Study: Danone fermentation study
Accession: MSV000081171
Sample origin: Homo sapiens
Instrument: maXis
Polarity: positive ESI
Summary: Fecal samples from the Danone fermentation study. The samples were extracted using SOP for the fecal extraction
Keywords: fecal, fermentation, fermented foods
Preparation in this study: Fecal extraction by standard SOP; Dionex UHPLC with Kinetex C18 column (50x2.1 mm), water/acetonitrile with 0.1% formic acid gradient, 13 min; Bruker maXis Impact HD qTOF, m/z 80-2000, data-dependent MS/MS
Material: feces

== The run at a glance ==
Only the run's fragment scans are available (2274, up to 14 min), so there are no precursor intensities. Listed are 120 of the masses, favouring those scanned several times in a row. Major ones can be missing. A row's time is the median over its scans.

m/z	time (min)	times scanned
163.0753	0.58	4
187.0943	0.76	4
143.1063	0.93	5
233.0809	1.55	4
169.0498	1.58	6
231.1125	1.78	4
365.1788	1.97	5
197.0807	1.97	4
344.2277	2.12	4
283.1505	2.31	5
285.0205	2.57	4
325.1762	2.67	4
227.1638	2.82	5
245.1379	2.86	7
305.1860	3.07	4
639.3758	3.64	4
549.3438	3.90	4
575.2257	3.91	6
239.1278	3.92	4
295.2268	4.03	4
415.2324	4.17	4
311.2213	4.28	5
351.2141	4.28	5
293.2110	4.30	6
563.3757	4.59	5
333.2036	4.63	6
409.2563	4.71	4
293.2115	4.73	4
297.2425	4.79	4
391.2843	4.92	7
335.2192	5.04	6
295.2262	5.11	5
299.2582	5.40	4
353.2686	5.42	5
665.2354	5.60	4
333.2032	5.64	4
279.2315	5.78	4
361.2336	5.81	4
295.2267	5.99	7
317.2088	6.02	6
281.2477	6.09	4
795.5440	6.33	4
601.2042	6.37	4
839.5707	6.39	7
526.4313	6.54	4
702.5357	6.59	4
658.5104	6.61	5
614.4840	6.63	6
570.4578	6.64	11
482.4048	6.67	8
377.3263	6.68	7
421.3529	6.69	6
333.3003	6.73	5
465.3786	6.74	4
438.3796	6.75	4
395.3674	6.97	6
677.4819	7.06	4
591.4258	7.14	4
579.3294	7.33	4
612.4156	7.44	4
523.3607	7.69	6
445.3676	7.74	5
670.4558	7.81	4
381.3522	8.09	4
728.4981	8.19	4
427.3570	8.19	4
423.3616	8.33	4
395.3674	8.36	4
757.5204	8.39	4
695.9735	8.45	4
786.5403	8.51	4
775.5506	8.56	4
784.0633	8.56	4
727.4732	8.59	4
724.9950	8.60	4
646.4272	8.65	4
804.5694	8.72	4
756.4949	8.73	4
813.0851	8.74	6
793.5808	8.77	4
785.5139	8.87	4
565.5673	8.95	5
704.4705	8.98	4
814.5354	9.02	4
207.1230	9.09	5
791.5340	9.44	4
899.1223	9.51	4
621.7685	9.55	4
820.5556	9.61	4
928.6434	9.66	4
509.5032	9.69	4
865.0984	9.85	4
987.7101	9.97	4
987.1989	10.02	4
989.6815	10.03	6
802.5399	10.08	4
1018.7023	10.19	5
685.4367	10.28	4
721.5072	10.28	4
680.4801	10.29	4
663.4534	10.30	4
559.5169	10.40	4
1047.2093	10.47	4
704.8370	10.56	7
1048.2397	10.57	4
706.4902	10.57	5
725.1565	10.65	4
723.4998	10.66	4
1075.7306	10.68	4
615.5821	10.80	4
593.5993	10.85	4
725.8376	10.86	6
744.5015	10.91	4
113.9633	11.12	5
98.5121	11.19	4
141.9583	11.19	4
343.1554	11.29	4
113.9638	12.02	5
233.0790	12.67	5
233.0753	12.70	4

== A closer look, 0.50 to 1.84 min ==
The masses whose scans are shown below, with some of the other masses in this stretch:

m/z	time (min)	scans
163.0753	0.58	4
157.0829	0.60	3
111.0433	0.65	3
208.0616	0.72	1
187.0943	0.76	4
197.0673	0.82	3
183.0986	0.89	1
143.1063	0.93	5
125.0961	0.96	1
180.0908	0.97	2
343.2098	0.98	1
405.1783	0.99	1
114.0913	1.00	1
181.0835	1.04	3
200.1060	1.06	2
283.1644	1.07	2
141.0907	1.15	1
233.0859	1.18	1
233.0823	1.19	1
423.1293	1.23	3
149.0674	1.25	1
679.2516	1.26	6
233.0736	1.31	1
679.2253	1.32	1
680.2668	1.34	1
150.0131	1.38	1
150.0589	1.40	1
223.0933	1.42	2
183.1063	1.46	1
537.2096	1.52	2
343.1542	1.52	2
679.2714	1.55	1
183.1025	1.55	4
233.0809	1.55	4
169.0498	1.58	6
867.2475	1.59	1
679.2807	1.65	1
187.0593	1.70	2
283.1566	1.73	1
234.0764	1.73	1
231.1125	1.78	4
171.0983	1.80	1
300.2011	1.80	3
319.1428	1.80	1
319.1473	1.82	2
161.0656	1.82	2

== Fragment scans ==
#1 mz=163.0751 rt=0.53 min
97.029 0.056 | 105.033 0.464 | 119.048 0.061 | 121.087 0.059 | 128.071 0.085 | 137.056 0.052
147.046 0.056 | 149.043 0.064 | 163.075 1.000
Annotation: Ion C10H11O2+, likely [M+H]+ of C10H10O2; structure open. (p = 0.87).
Possible structures for C10H10O2 [M+H]+ (probability): 0.42 3-methyl-2,4-benzodioxepine, CC1OC=c2ccccc2=CO1 | 0.11 1-methoxy-3-(2-methoxyethynyl)benzene, COC#Cc1cccc(OC)c1 | 0.06 1-(7-methoxycyclohepta-1,3,4,6-tetraen-1-yl)ethanone, COC1=CC=C=CC=C1C(C)=O | 0.41 not listed
Peak assignments: m/z 163.075 C10H11O2+ (precursor) | m/z 119.048 C8H7O+ loss of C2H4O | m/z 105.033 C7H5O+ loss of C3H6O | m/z 97.029 C5H5O2+ loss of C5H6

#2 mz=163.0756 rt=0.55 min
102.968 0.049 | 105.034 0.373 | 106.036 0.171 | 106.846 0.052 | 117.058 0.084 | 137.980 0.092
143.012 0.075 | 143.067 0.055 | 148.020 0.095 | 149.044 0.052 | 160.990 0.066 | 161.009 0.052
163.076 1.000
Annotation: Ion C10H11O2+, likely [M+H]+ of C10H10O2; structure open.

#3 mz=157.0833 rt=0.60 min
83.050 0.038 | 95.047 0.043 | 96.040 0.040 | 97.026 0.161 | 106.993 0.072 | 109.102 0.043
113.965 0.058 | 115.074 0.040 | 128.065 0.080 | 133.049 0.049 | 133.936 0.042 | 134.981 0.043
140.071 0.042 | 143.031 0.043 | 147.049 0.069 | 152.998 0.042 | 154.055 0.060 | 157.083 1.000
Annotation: Mass differences fit C2H2O to 115.074. No formula scored well. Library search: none.

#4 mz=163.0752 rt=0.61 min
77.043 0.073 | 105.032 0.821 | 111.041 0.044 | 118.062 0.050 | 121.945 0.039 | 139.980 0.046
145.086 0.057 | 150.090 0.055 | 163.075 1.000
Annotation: Ion C10H11O2+, likely [M+H]+ of C10H10O2; structure open. (p = 0.86).
Possible structures for C10H10O2 [M+H]+ (probability): 0.27 [6-(2-methoxyethenyl)cyclohexa-2,4-dien-1-ylidene]methanone, COC=CC1C=CC=CC1=C=O | 0.15 Benzoylacetone, CC(=O)CC(=O)c1ccccc1 | 0.12 1-(7-methoxycyclohepta-1,3,4,6-tetraen-1-yl)ethanone, COC1=CC=C=CC=C1C(C)=O | 0.07 Allyl benzoate, C=CCOC(=O)c1ccccc1 | 0.39 not listed
Peak assignments: m/z 163.075 C10H11O2+ (precursor) | m/z 105.032 C7H5O+ loss of C3H6O

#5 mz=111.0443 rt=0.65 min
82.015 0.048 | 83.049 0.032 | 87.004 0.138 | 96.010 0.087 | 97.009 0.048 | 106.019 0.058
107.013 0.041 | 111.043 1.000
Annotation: Ion formula probably C6H7O2+. This scan alone may not settle the call.

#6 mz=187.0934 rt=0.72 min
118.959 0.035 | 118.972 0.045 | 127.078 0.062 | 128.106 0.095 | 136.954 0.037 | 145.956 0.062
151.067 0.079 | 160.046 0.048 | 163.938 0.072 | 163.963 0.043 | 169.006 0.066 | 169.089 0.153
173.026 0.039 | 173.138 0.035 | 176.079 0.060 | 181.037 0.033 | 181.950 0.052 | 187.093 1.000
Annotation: Ion formula probably C7H16NaO4+. Another ion of the same compound would help confirm this.

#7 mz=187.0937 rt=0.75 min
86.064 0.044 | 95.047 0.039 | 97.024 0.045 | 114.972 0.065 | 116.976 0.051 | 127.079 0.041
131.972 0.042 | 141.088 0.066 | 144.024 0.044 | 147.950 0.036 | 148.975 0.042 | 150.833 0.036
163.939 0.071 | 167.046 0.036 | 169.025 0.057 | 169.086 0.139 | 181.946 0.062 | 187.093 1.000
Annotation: Mass differences fit CH2O2 to 141.088. No formula scored well. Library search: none.

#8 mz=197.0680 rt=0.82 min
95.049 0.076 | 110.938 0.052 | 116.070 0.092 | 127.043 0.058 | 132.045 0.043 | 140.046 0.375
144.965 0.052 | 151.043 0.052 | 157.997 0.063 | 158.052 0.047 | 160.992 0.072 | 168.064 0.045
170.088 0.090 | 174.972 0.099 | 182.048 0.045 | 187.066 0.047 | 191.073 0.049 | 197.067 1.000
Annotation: Small ions: 116.070 C5H10NO2+, 95.049 C6H7O+. No formula scored well. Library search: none.

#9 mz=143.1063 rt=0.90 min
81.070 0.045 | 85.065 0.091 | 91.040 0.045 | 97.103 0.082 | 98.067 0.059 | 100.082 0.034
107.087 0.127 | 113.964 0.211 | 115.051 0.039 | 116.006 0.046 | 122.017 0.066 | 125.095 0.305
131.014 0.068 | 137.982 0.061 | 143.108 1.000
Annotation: Ion C8H15O2+, likely [M+H]+ of C8H14O2; structure open.

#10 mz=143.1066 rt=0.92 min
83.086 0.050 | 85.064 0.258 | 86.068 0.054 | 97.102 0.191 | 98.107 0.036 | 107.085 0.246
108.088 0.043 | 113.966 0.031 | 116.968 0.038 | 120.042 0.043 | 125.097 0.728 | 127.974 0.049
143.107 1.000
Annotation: The ion is C8H15O2+. This scan alone may not settle the call.

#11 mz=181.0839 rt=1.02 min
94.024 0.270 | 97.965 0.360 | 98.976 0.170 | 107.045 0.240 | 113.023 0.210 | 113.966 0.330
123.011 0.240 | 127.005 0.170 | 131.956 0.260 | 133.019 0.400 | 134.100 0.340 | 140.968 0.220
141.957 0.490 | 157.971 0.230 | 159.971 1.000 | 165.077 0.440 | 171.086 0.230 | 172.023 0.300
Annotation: Likely inorganic or metal-containing ion. This scan alone may not settle the call. (p = 0.78)

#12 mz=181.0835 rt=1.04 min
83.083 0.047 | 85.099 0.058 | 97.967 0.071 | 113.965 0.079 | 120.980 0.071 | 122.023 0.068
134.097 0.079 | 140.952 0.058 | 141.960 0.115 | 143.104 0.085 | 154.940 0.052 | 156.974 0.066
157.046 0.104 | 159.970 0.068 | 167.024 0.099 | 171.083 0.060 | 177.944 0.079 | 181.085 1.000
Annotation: Likely inorganic or metal-containing ion. This scan alone may not settle the call. (p = 0.78)

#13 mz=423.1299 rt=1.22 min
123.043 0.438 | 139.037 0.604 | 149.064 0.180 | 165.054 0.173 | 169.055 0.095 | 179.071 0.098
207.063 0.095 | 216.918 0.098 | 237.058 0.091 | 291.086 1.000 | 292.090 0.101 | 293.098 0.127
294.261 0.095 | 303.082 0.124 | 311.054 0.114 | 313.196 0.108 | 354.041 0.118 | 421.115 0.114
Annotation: Tentatively Oc1ccc(C2Oc3cc(OC4OCC(O)C(O)C4O)cc(O)c3CC2O)cc1O or a related isomer (C20H22O10, [M+H]+). (p = 0.58).
Possible structures for C20H22O10 [M+H]+ (probability): 0.20 Oc1ccc(C2Oc3cc(OC4OCC(O)C(O)C4O)cc(O)c3CC2O)cc1O | 0.09 OCC1OC(Oc2cc(O)c3c(c2)OC(c2ccc(O)c(O)c2)C(O)C3)C(O)C1O | 0.03 OCC1OC(OC2Cc3c(O)cc(O)cc3OC2c2ccc(O)c(O)c2)C(O)C1O | 0.68 not listed
Peak assignments: m/z 311.054 C17H11O6+ | m/z 291.086 C15H15O6+ | m/z 165.054 C9H9O3+ | m/z 123.043 C7H7O2+

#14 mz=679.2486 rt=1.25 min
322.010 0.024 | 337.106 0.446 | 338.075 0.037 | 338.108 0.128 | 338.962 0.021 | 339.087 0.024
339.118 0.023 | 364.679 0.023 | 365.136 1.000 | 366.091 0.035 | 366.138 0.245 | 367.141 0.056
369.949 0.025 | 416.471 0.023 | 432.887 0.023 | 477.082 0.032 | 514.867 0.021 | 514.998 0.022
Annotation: Candidate ion formulas, none certain: C27H43N4O14S+ 0.17. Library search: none.

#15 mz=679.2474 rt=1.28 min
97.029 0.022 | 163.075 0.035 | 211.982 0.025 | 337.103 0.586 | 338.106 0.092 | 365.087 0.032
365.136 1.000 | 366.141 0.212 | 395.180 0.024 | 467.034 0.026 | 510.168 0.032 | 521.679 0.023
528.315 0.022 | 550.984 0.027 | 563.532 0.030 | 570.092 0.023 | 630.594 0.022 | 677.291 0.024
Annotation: Ion formula probably C35H35N8O5S+. This scan alone may not settle the call. (p = 0.72).
Possible structures for C35H34N8O5S [M+H]+ (probability): 0.20 [C-]#[N+]C(=Cc1cc2c(s1)-c1ccc(N(C)CCOC(=O)NCc3ccc(COc4nc(N)nc5nc[nH]c45)cc3)cc1C2(C)C)C(=O)OC | 0.09 COC(=O)C(C#N)=Cc1cc2c(s1)-c1ccc(N(C)CCOC(=O)NCc3ccc(COc4nc(N)nc5nc[nH]c45)cc3)cc1C2(C)C | 0.71 not listed

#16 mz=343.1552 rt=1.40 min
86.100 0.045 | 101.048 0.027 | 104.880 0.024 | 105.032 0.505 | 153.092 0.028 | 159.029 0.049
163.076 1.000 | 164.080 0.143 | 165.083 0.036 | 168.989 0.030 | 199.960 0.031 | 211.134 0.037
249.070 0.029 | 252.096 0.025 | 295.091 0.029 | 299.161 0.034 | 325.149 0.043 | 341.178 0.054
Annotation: [M+H]+ of C20H22O5; best candidate, uncertain: Di(propylene glycol) dibenzoate, CC(COCC(C)OC(=O)c1ccccc1)OC(=O)c1ccccc1. This scan alone may not settle the call. (p = 0.69).
Possible structures for C20H22O5 [M+H]+ (probability): 0.69 Di(propylene glycol) dibenzoate, CC(COCC(C)OC(=O)c1ccccc1)OC(=O)c1ccccc1 | 0.05 2-(2-benzoyloxypropoxy)propyl benzoate, CC(COC(=O)c1ccccc1)OCC(C)OC(=O)c1ccccc1 | 0.26 not listed
Peak assignments: m/z 163.076 C10H11O2+ | m/z 159.029 C6H7O5+ | m/z 105.032 C7H5O+

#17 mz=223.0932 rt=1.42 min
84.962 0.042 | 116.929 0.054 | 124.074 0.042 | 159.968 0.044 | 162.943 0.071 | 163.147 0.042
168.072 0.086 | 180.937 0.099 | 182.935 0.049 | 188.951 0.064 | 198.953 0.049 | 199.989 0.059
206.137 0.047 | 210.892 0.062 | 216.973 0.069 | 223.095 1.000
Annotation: Ion formula probably C10H16NaO4+. This scan alone may not settle the call.

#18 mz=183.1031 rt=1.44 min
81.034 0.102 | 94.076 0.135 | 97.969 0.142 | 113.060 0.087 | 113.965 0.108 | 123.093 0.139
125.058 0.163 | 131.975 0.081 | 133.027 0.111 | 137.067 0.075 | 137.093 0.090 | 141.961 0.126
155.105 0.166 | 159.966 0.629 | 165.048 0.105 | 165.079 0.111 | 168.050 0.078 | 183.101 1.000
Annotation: Likely inorganic or metal-containing ion. This scan alone may not settle the call. (p = 0.78)

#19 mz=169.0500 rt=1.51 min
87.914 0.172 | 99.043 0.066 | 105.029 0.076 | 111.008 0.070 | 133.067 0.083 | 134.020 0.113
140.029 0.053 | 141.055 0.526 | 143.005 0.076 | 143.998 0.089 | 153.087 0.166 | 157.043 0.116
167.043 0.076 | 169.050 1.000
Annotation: The ion is C8H9O4+. This scan alone may not settle the call.

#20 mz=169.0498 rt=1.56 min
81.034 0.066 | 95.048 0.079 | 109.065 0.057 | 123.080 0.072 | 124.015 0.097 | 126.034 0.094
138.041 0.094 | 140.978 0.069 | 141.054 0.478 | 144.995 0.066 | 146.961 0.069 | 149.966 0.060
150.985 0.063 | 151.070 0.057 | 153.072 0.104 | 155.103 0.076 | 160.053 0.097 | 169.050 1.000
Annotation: Ion formula probably C8H9O4+.

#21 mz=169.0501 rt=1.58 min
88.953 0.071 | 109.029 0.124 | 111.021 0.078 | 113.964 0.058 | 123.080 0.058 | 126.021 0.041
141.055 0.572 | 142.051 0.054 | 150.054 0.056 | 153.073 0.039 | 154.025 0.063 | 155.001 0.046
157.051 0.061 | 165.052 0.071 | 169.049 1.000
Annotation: Tentatively 2,6-Dimethoxyquinone, COC1=CC(=O)C=C(OC)C1=O or a related isomer (C8H8O4, [M+H]+). (p = 0.60).
Possible structures for C8H8O4 [M+H]+ (probability): 0.47 2,6-Dimethoxyquinone, COC1=CC(=O)C=C(OC)C1=O | 0.53 not listed
Peak assignments: m/z 169.049 C8H9O4+ (precursor) | m/z 154.025 C7H6O4+• | m/z 141.055 C7H9O3+ loss of CO

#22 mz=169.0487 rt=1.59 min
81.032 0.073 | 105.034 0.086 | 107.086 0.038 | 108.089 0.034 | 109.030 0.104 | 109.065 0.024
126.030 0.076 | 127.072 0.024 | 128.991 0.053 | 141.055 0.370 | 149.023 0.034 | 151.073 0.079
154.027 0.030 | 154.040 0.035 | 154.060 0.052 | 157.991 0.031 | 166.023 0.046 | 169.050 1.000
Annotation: [M+H]+ of C8H8O4; best candidate, uncertain: 2,6-Dimethoxyquinone, COC1=CC(=O)C=C(OC)C1=O. This scan alone may not settle the call. (p = 0.68).
Possible structures for C8H8O4 [M+H]+ (probability): 0.68 2,6-Dimethoxyquinone, COC1=CC(=O)C=C(OC)C1=O | 0.07 2,5-Dimethoxy-1,4-benzoquinone, COC1=CC(=O)C(OC)=CC1=O | 0.03 3,5-dimethoxycyclohexa-3,5-diene-1,2-dione, COC1=CC(=O)C(=O)C(OC)=C1 | 0.03 4,5-dimethoxycyclohexa-3,5-diene-1,2-dione, COC1=CC(=O)C(=O)C=C1OC | 0.19 not listed
Peak assignments: m/z 169.050 C8H9O4+ (precursor) | m/z 141.055 C7H9O3+ loss of CO | m/z 126.030 C6H6O3+• | m/z 105.034 C7H5O+ loss of CH2O2 + H2O

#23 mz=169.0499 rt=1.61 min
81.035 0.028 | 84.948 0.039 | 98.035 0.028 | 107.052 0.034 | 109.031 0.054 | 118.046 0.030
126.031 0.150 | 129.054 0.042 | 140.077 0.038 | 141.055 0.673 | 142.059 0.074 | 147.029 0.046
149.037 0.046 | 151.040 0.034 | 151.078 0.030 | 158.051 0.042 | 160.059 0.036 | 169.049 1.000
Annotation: Ion C8H9O4+, likely [M+H]+ of C8H8O4; structure open. This scan alone may not settle the call. (p = 0.87).
Possible structures for C8H8O4 [M+H]+ (probability): 0.12 2-hydroxy-5-methoxy-3-methylcyclohexa-2,5-diene-1,4-dione, COC1=CC(=O)C(O)=C(C)C1=O | 0.08 2,6-Dimethoxyquinone, COC1=CC(=O)C=C(OC)C1=O | 0.03 CC1=C(C)C(=O)C(O)=C(O)C1=O | 0.77 not listed
Peak assignments: m/z 169.049 C8H9O4+ (precursor) | m/z 151.040 C8H7O3+ loss of H2O | m/z 141.055 C7H9O3+ loss of CO | m/z 126.031 C6H6O3+•

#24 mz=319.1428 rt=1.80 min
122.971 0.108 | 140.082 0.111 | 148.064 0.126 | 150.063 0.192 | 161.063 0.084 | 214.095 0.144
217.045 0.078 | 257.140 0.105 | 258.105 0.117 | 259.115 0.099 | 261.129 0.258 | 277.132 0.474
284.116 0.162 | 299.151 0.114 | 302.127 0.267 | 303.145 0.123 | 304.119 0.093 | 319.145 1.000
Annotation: Mass differences fit C2H2O to 277.132. No formula scored well. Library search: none.

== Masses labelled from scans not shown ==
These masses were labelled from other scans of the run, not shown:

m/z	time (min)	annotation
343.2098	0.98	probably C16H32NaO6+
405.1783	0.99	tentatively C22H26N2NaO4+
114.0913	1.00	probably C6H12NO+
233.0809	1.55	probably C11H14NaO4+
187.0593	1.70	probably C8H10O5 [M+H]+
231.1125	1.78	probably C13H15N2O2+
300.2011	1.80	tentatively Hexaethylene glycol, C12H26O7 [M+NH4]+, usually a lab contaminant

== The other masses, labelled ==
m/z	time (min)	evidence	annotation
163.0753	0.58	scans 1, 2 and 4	probably C10H10O2 [M+H]+
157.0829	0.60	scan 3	unknown
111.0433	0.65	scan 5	tentatively C6H7O2+
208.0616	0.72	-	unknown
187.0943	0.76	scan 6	tentatively C7H16NaO4+
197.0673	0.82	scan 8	unknown
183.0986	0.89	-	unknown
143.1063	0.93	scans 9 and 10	probably C8H14O2 [M+H]+
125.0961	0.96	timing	probably [M+H-H2O]+ of the molecule that gives 143.1063 (C8H14O2)
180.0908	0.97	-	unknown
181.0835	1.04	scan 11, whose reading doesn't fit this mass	unknown
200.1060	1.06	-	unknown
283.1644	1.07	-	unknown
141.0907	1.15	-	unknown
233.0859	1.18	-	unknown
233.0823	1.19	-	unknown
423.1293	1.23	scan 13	tentatively Oc1ccc(C2Oc3cc(OC4OCC(O)C(O)C4O)cc(O)c3CC2O)cc1O or an isomer, C20H22O10 [M+H]+
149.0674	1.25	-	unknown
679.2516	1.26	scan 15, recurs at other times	tentatively C35H35N8O5S+ (perhaps background, or a peak's tail)
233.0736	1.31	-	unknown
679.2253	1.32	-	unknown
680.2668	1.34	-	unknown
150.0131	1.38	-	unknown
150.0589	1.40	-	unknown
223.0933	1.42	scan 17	tentatively C10H16NaO4+
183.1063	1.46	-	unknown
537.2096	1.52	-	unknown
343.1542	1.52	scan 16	tentatively Di(propylene glycol) dibenzoate, C20H22O5 [M+H]+, usually a lab contaminant
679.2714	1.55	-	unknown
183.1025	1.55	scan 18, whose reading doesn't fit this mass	unknown
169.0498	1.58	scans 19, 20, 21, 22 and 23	tentatively 2,6-Dimethoxyquinone or an isomer, C8H8O4 [M+H]+
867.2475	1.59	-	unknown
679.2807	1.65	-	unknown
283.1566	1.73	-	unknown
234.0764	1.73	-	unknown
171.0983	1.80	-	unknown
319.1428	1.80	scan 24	unknown
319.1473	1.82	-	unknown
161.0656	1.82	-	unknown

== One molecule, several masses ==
- At 0.93 min, 2 masses probably come from one molecule, C8H14O2: 143.1063 [M+H]+ and 125.0961 [M+H-H2O]+.